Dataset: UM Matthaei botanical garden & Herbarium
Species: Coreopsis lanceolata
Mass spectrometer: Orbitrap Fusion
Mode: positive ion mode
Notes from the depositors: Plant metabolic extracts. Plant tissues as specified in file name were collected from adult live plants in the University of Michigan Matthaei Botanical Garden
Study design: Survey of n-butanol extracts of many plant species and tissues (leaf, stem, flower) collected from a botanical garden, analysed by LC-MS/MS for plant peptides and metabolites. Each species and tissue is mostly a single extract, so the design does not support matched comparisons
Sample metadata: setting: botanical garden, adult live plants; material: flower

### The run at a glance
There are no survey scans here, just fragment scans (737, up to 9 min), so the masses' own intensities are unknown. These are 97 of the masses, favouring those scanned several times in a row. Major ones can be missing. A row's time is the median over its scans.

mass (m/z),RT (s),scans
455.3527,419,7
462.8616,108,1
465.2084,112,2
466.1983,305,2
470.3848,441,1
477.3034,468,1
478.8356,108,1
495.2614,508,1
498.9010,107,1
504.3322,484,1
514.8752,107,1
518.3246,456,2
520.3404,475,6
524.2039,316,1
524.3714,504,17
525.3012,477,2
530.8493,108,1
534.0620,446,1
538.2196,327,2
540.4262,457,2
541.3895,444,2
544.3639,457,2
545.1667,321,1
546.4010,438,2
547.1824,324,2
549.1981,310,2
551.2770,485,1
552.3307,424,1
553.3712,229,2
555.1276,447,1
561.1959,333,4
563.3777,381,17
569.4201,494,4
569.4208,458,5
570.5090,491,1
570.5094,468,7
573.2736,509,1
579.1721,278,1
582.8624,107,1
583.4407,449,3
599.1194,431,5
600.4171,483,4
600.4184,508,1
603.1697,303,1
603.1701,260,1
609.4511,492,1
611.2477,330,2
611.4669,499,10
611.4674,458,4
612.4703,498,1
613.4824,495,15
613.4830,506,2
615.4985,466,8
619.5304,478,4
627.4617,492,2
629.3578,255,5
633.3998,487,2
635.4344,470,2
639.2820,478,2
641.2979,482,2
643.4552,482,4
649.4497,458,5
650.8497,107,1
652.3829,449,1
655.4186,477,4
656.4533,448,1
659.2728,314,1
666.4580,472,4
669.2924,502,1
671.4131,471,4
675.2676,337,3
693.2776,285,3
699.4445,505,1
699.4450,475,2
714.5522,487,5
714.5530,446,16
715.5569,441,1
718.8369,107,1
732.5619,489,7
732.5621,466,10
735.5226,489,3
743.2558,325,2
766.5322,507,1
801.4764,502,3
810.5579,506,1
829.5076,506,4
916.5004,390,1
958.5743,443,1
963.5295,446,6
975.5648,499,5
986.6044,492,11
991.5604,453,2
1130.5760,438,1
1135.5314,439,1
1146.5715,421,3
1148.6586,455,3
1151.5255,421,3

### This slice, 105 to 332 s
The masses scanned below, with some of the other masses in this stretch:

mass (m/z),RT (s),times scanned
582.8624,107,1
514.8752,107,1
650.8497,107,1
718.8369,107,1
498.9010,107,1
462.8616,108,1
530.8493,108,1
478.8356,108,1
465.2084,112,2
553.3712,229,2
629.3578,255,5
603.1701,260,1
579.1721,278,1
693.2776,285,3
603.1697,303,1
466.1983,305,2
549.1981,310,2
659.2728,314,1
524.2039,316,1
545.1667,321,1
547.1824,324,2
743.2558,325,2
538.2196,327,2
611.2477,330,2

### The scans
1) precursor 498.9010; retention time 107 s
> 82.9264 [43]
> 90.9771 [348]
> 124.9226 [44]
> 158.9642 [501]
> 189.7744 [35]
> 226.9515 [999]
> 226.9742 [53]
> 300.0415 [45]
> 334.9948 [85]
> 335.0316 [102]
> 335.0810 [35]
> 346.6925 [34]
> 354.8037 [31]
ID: Reads as salt cluster ion. (p = 0.96)

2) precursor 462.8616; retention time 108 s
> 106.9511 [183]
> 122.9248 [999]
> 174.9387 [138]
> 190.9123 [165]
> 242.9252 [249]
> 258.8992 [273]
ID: Reads as inorganic or metal-containing ion. (p = 0.80)

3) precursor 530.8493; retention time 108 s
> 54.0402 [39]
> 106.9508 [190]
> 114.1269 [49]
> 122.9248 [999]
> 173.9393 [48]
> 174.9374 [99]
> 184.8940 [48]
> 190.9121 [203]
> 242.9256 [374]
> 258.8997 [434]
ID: Reads as inorganic or metal-containing ion. (p = 0.80)

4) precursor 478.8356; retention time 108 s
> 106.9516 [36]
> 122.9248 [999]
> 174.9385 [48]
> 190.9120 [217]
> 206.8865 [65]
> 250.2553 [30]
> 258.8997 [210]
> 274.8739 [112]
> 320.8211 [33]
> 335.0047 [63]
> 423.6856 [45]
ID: Reads as inorganic or metal-containing ion. (p = 0.80)

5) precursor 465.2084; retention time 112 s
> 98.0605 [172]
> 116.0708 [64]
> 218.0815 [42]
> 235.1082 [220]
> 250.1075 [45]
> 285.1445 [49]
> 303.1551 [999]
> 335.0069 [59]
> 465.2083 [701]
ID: Tentatively COC1=C(NC(CCC(N)=O)COC2OC(CO)C(O)C(O)C2O)CC(O)(CO)CC1=O or a related isomer (C19H32N2O11, [M+H]+). (p = 0.51).
Candidates for C19H32N2O11 [M+H]+, with the chance of each: COC1=C(NC(CCC(N)=O)COC2OC(CO)C(O)C(O)C2O)CC(O)(CO)CC1=O (38%); COC1=C(NC(CCC(N)=O)COC2C(CO)OC(O)C(O)C2O)CC(O)(CO)CC1=O (18%); COC1=C(NC(CO)CCC(N)=O)CC(CO)(OC2C(CO)OC(O)C(O)C2O)CC1=O (3%); not listed (41%)
Assigned peaks: m/z 98.0605 C5H8NO+; m/z 116.0708 C5H10NO2+; m/z 218.0815 C12H12NO3+; m/z 235.1082 C12H15N2O3+; m/z 250.1075 C13H16NO4+; m/z 285.1445 C13H21N2O5+; m/z 303.1551 C13H23N2O6+; m/z 465.2083 precursor

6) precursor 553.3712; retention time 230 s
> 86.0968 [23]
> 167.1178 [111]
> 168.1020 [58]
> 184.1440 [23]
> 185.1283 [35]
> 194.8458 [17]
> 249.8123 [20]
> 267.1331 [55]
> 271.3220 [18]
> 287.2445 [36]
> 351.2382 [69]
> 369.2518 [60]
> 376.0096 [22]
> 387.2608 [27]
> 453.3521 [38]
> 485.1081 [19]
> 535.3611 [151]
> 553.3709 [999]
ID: Ion C27H49N6O6+, likely [M+H]+ of C27H48N6O6; structure open. (p = 0.88).
Candidates, with the chance of each: O=C1CCC(=O)NCCCCCNC(=O)CCC(=O)NCCCCCNC(=O)CCC(=O)NCCCCCN1 as [M+H]+ (in silico) (16%); NCCCCCNC(=O)CCC(=O)NCCCCCNC(=O)CCC(=O)NCCCCCNC(=O)CCC(=O)O as [M+H-H2O]+ (5%); not listed (79%)
Assigned peaks: m/z 86.0968 C5H12N+; m/z 167.1178 C9H15N2O+; m/z 168.1020 C9H14NO2+; m/z 184.1440 C9H18N3O+; m/z 185.1283 C9H17N2O2+; m/z 287.2445 C14H31N4O2+; m/z 351.2382 C18H31N4O3+; m/z 387.2608 C18H35N4O5+; m/z 535.3611 C27H47N6O5+ loss of H2O; m/z 553.3709 precursor

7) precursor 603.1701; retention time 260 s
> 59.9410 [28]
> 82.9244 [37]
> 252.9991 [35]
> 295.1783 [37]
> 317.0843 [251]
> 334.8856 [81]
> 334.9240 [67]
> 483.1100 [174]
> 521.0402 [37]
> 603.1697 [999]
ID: Ion formula probably C27H32NaO14+. (p = 0.68).
Assigned peaks: m/z 317.0843 C11H18NaO9+; m/z 483.1100 C19H24NaO13+; m/z 603.1697 precursor

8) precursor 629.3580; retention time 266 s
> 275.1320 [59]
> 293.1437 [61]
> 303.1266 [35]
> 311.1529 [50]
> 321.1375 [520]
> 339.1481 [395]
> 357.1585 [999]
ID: Candidate ion formulas, none certain: C29H59O10P2+, score 0.32.

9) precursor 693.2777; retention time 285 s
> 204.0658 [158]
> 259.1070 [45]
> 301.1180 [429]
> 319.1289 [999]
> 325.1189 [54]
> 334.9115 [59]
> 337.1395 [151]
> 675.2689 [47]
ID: Ion C35H41N4O11+, likely [M+H]+ of C35H40N4O11; structure open. (p = 0.74).
Candidates for C35H40N4O11 [M+H]+, with the chance of each: COC(=O)C1C(=O)c2c([nH]c(Cc3[nH]c(C=O)c(C)c3CCO)c2C)C1c1[nH]c(C=C2NC(=O)C(C(O)CO)=C2CO)c(C)c1CCC(=O)O (in silico) (11%); not listed (89%)
Assigned peaks: m/z 204.0658 C11H10NO3+; m/z 259.1070 C14H15N2O3+; m/z 301.1180 C16H17N2O4+; m/z 319.1289 C16H19N2O5+; m/z 325.1189 C18H17N2O4+; m/z 337.1395 C16H21N2O6+; m/z 675.2689 C35H39N4O10+ loss of H2O

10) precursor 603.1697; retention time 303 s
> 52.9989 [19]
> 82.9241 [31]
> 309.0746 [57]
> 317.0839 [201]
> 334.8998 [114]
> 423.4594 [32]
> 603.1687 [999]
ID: Ion formula probably C27H32NaO14+. (p = 0.85).
Candidates for C27H32O14 [M+Na]+, with the chance of each: COc1cc(OC2OC(COC3OCC(O)(CO)C3O)C(O)C(O)C2O)c2c(O)c3c(=O)cc(C)oc3cc2c1C (9%); COc1cc2cc3oc(C)cc(=O)c3c(O)c2c(OC2OC(COC3OCC(O)(CO)C3O)C(O)C(O)C2O)c1C (3%); not listed (88%)
Assigned peaks: m/z 52.9989 CH2NaO+; m/z 317.0839 C11H18NaO9+; m/z 603.1687 precursor

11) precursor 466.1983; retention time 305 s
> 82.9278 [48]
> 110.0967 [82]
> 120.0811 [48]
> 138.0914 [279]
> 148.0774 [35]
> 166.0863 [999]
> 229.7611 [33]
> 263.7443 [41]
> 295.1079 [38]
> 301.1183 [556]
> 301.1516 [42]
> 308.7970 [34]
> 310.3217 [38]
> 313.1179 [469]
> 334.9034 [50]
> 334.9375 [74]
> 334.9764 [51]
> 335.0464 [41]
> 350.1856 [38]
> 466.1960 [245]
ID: Ion formula probably C25H28N3O6+. (p = 0.65).
Assigned peaks: m/z 110.0967 C7H12N+; m/z 120.0811 C8H10N+; m/z 138.0914 C8H12NO+; m/z 166.0863 C9H12NO2+; m/z 301.1183 C16H17N2O4+; m/z 313.1179 C17H17N2O4+; m/z 466.1960 precursor

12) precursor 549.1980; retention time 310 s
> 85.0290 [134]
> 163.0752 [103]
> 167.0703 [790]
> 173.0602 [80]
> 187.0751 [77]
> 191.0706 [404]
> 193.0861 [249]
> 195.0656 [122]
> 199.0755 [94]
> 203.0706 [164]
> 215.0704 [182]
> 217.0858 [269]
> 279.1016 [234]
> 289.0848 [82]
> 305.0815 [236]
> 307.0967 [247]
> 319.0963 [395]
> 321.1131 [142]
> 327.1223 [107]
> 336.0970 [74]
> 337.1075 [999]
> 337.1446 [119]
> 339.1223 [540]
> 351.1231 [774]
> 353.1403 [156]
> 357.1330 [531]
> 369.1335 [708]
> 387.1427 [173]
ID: Tentatively COc1cc(C2Oc3c(OC)cc(C=CC=O)cc3C2COC2OC(CO)C(O)C(O)C2O)cc(OC)c1O or a related isomer (C27H32O12, [M+H]+). (p = 0.51).
Candidates for C27H32O12 [M+H]+, with the chance of each: COc1cc(C2Oc3c(OC)cc(C=CC=O)cc3C2COC2OC(CO)C(O)C(O)C2O)cc(OC)c1O (29%); not listed (71%)
Assigned peaks: m/z 85.0290 C4H5O2+; m/z 163.0752 C10H11O2+; m/z 167.0703 C9H11O3+; m/z 173.0602 C11H9O2+; m/z 187.0751 C12H11O2+; m/z 191.0706 C11H11O3+; m/z 193.0861 C11H13O3+; m/z 195.0656 C10H11O4+; m/z 199.0755 C13H11O2+; m/z 203.0706 C12H11O3+; m/z 215.0704 C13H11O3+; m/z 217.0858 C13H13O3+; m/z 279.1016 C18H15O3+; m/z 289.0848 C19H13O3+; m/z 307.0967 C19H15O4+; m/z 321.1131 C20H17O4+; m/z 327.1223 C19H19O5+; m/z 337.1075 C20H17O5+; m/z 337.1446 C21H21O4+; m/z 339.1223 C20H19O5+; m/z 351.1231 C21H19O5+; m/z 353.1403 C21H21O5+; m/z 357.1330 C20H21O6+; m/z 369.1335 C21H21O6+; m/z 387.1427 C21H23O7+

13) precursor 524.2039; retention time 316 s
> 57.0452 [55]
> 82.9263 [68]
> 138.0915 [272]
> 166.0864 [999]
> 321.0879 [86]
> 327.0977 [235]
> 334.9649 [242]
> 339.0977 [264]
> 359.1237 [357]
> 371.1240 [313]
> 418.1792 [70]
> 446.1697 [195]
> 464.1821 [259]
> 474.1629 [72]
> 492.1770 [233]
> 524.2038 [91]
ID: Ion C27H30N3O8+, likely [M+H]+ of C27H29N3O8; structure open. (p = 0.80).
Assigned peaks: m/z 57.0452 C2H5N2+; m/z 138.0915 C8H12NO+; m/z 166.0864 C9H12NO2+; m/z 321.0879 C18H13N2O4+; m/z 327.0977 C17H15N2O5+; m/z 339.0977 C18H15N2O5+; m/z 359.1237 C18H19N2O6+; m/z 371.1240 C19H19N2O6+; m/z 446.1697 C25H24N3O5+ loss of C2H6O3; m/z 464.1821 C25H26N3O6+ loss of C2H4O2; m/z 492.1770 C26H26N3O7+ loss of CH4O; m/z 524.2038 precursor

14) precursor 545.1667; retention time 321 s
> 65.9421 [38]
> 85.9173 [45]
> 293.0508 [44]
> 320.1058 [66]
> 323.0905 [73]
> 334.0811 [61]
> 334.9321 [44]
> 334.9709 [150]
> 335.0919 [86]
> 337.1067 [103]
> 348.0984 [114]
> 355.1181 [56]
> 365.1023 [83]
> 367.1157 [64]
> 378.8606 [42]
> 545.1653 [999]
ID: Ion formula probably C27H29O12+. This scan alone may not settle the call. (p = 0.86).
Assigned peaks: m/z 293.0508 C10H13O10+; m/z 320.1058 C20H16O4+•; m/z 323.0905 C19H15O5+; m/z 335.0919 C20H15O5+; m/z 337.1067 C20H17O5+; m/z 348.0984 C21H16O5+•; m/z 355.1181 C20H19O6+; m/z 365.1023 C21H17O6+; m/z 545.1653 precursor

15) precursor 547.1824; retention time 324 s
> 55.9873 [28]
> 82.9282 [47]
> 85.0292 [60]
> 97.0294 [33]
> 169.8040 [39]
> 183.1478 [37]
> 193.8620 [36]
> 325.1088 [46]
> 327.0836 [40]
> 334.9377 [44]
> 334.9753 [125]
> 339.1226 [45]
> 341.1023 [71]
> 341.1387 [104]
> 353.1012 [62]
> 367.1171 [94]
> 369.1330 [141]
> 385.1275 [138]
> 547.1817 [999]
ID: Ion formula probably C27H31O12+. (p = 0.65).
Assigned peaks: m/z 85.0292 C4H5O2+; m/z 97.0294 C5H5O2+; m/z 325.1088 C19H17O5+; m/z 339.1226 C20H19O5+; m/z 341.1023 C19H17O6+; m/z 341.1387 C20H21O5+; m/z 353.1012 C20H17O6+; m/z 367.1171 C21H19O6+; m/z 369.1330 C21H21O6+; m/z 385.1275 C21H21O7+; m/z 547.1817 precursor

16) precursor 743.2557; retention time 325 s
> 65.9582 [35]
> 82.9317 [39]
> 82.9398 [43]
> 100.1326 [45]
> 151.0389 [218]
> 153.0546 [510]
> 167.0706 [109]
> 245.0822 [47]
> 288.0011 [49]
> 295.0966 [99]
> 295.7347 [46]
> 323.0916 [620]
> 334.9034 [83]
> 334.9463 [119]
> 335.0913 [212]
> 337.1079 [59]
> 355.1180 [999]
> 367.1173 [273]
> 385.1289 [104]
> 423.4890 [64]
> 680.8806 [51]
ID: Ion formula probably C37H43O16+. (p = 0.68).
Assigned peaks: m/z 151.0389 C8H7O3+; m/z 153.0546 C8H9O3+; m/z 167.0706 C9H11O3+; m/z 245.0822 C14H13O4+; m/z 295.0966 C18H15O4+; m/z 323.0916 C19H15O5+; m/z 335.0913 C20H15O5+; m/z 337.1079 C20H17O5+; m/z 355.1180 C20H19O6+; m/z 367.1173 C21H19O6+; m/z 385.1289 C21H21O7+

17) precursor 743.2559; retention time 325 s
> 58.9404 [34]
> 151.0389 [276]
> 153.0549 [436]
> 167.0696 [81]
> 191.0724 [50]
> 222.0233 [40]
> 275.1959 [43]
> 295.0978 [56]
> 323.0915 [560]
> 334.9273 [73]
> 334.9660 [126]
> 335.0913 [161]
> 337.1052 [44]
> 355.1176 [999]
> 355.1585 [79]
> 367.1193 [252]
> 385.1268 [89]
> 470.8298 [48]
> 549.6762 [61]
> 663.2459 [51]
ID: Ion formula probably C37H43O16+. (p = 0.68).
Assigned peaks: m/z 151.0389 C8H7O3+; m/z 153.0549 C8H9O3+; m/z 167.0696 C9H11O3+; m/z 295.0978 C18H15O4+; m/z 323.0915 C19H15O5+; m/z 335.0913 C20H15O5+; m/z 355.1176 C20H19O6+; m/z 355.1585 C14H27O10+; m/z 367.1193 C21H19O6+; m/z 385.1268 C21H21O7+; m/z 663.2459 C36H39O12+ loss of CH4O4

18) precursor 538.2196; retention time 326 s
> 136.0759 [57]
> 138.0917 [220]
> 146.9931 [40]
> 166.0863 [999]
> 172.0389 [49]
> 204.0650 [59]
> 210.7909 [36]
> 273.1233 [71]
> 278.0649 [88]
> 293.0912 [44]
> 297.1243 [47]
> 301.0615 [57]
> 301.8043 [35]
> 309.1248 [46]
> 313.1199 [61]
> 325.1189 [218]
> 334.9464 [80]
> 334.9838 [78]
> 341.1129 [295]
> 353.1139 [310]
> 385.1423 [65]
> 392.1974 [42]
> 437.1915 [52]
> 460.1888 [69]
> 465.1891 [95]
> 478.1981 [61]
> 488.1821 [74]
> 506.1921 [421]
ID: Ion C28H32N3O8+, likely [M+H]+ of C28H31N3O8; structure open. (p = 0.81).
Assigned peaks: m/z 136.0759 C8H10NO+; m/z 138.0917 C8H12NO+; m/z 146.9931 C4H3O6+; m/z 166.0863 C9H12NO2+; m/z 172.0389 C10H6NO2+; m/z 204.0650 C11H10NO3+; m/z 273.1233 C15H17N2O3+; m/z 278.0649 C13H12NO6+; m/z 293.0912 C17H13N2O3+; m/z 297.1243 C17H17N2O3+; m/z 309.1248 C18H17N2O3+; m/z 313.1199 C17H17N2O4+; m/z 325.1189 C18H17N2O4+; m/z 341.1129 C18H17N2O5+; m/z 353.1139 C19H17N2O5+; m/z 392.1974 C23H26N3O3+; m/z 478.1981 C26H28N3O6+ loss of C2H4O2; m/z 488.1821 C27H26N3O6+; m/z 506.1921 C27H28N3O7+ loss of CH4O

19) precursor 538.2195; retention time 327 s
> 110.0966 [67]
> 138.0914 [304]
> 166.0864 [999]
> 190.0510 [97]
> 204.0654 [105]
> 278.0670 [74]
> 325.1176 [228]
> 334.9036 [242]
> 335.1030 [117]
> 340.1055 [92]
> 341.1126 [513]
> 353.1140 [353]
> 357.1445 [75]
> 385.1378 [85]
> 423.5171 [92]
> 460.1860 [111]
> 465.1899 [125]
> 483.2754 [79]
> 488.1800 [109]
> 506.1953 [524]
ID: Ion C28H32N3O8+, likely [M+H]+ of C28H31N3O8; structure open. (p = 0.80).
Assigned peaks: m/z 110.0966 C7H12N+; m/z 138.0914 C8H12NO+; m/z 166.0864 C9H12NO2+; m/z 190.0510 C10H8NO3+; m/z 204.0654 C11H10NO3+; m/z 278.0670 C13H12NO6+; m/z 325.1176 C18H17N2O4+; m/z 335.1030 C19H15N2O4+; m/z 341.1126 C18H17N2O5+; m/z 353.1140 C19H17N2O5+; m/z 357.1445 C19H21N2O5+; m/z 385.1378 C20H21N2O6+; m/z 460.1860 C26H26N3O5+ loss of C2H6O3; m/z 488.1800 C27H26N3O6+; m/z 506.1953 C27H28N3O7+ loss of CH4O

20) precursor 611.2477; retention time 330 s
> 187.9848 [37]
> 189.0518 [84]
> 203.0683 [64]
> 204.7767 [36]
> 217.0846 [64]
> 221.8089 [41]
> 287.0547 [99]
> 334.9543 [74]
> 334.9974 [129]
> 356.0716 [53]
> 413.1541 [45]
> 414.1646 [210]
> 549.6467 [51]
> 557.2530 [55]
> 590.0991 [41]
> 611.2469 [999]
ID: Ion C31H40NaO11+, likely [M+Na]+ of C31H40O11; structure open. This scan alone may not settle the call. (p = 0.88).
Assigned peaks: m/z 189.0518 C9H10NaO3+; m/z 203.0683 C10H12NaO3+; m/z 217.0846 C11H14NaO3+; m/z 287.0547 C15H11O6+; m/z 356.0716 C13H17NaO10+•; m/z 414.1646 C21H27NaO7+•; m/z 611.2469 precursor

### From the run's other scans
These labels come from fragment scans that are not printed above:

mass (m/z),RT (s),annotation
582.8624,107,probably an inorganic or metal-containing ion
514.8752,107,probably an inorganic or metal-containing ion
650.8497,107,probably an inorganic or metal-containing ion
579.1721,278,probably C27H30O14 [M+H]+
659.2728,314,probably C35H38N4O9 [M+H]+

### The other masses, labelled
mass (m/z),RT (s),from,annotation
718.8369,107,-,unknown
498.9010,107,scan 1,probably a salt cluster ion
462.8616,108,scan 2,probably an inorganic or metal-containing ion
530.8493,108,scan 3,probably an inorganic or metal-containing ion
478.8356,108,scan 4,probably an inorganic or metal-containing ion
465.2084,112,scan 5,"tentatively COC1=C(NC(CCC(N)=O)COC2OC(CO)C(O)C(O)C2O)CC(O)(CO)CC1=O or an isomer, C19H32N2O11 [M+H]+"
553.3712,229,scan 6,probably C27H48N6O6 [M+H]+
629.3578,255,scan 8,unknown
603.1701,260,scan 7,tentatively C27H32NaO14+
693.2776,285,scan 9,probably C35H40N4O11 [M+H]+
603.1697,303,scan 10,tentatively C27H32NaO14+
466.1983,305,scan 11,tentatively C25H28N3O6+
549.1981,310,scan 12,"tentatively COc1cc(C2Oc3c(OC)cc(C=CC=O)cc3C2COC2OC(CO)C(O)C(O)C2O)cc(OC)c1O or an isomer, C27H32O12 [M+H]+"
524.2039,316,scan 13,probably C27H29N3O8 [M+H]+
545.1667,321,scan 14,tentatively C27H29O12+
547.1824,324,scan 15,tentatively C27H31O12+
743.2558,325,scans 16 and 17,tentatively C37H43O16+
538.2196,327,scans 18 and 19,probably C28H31N3O8 [M+H]+
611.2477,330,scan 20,probably C31H40O11 [M+Na]+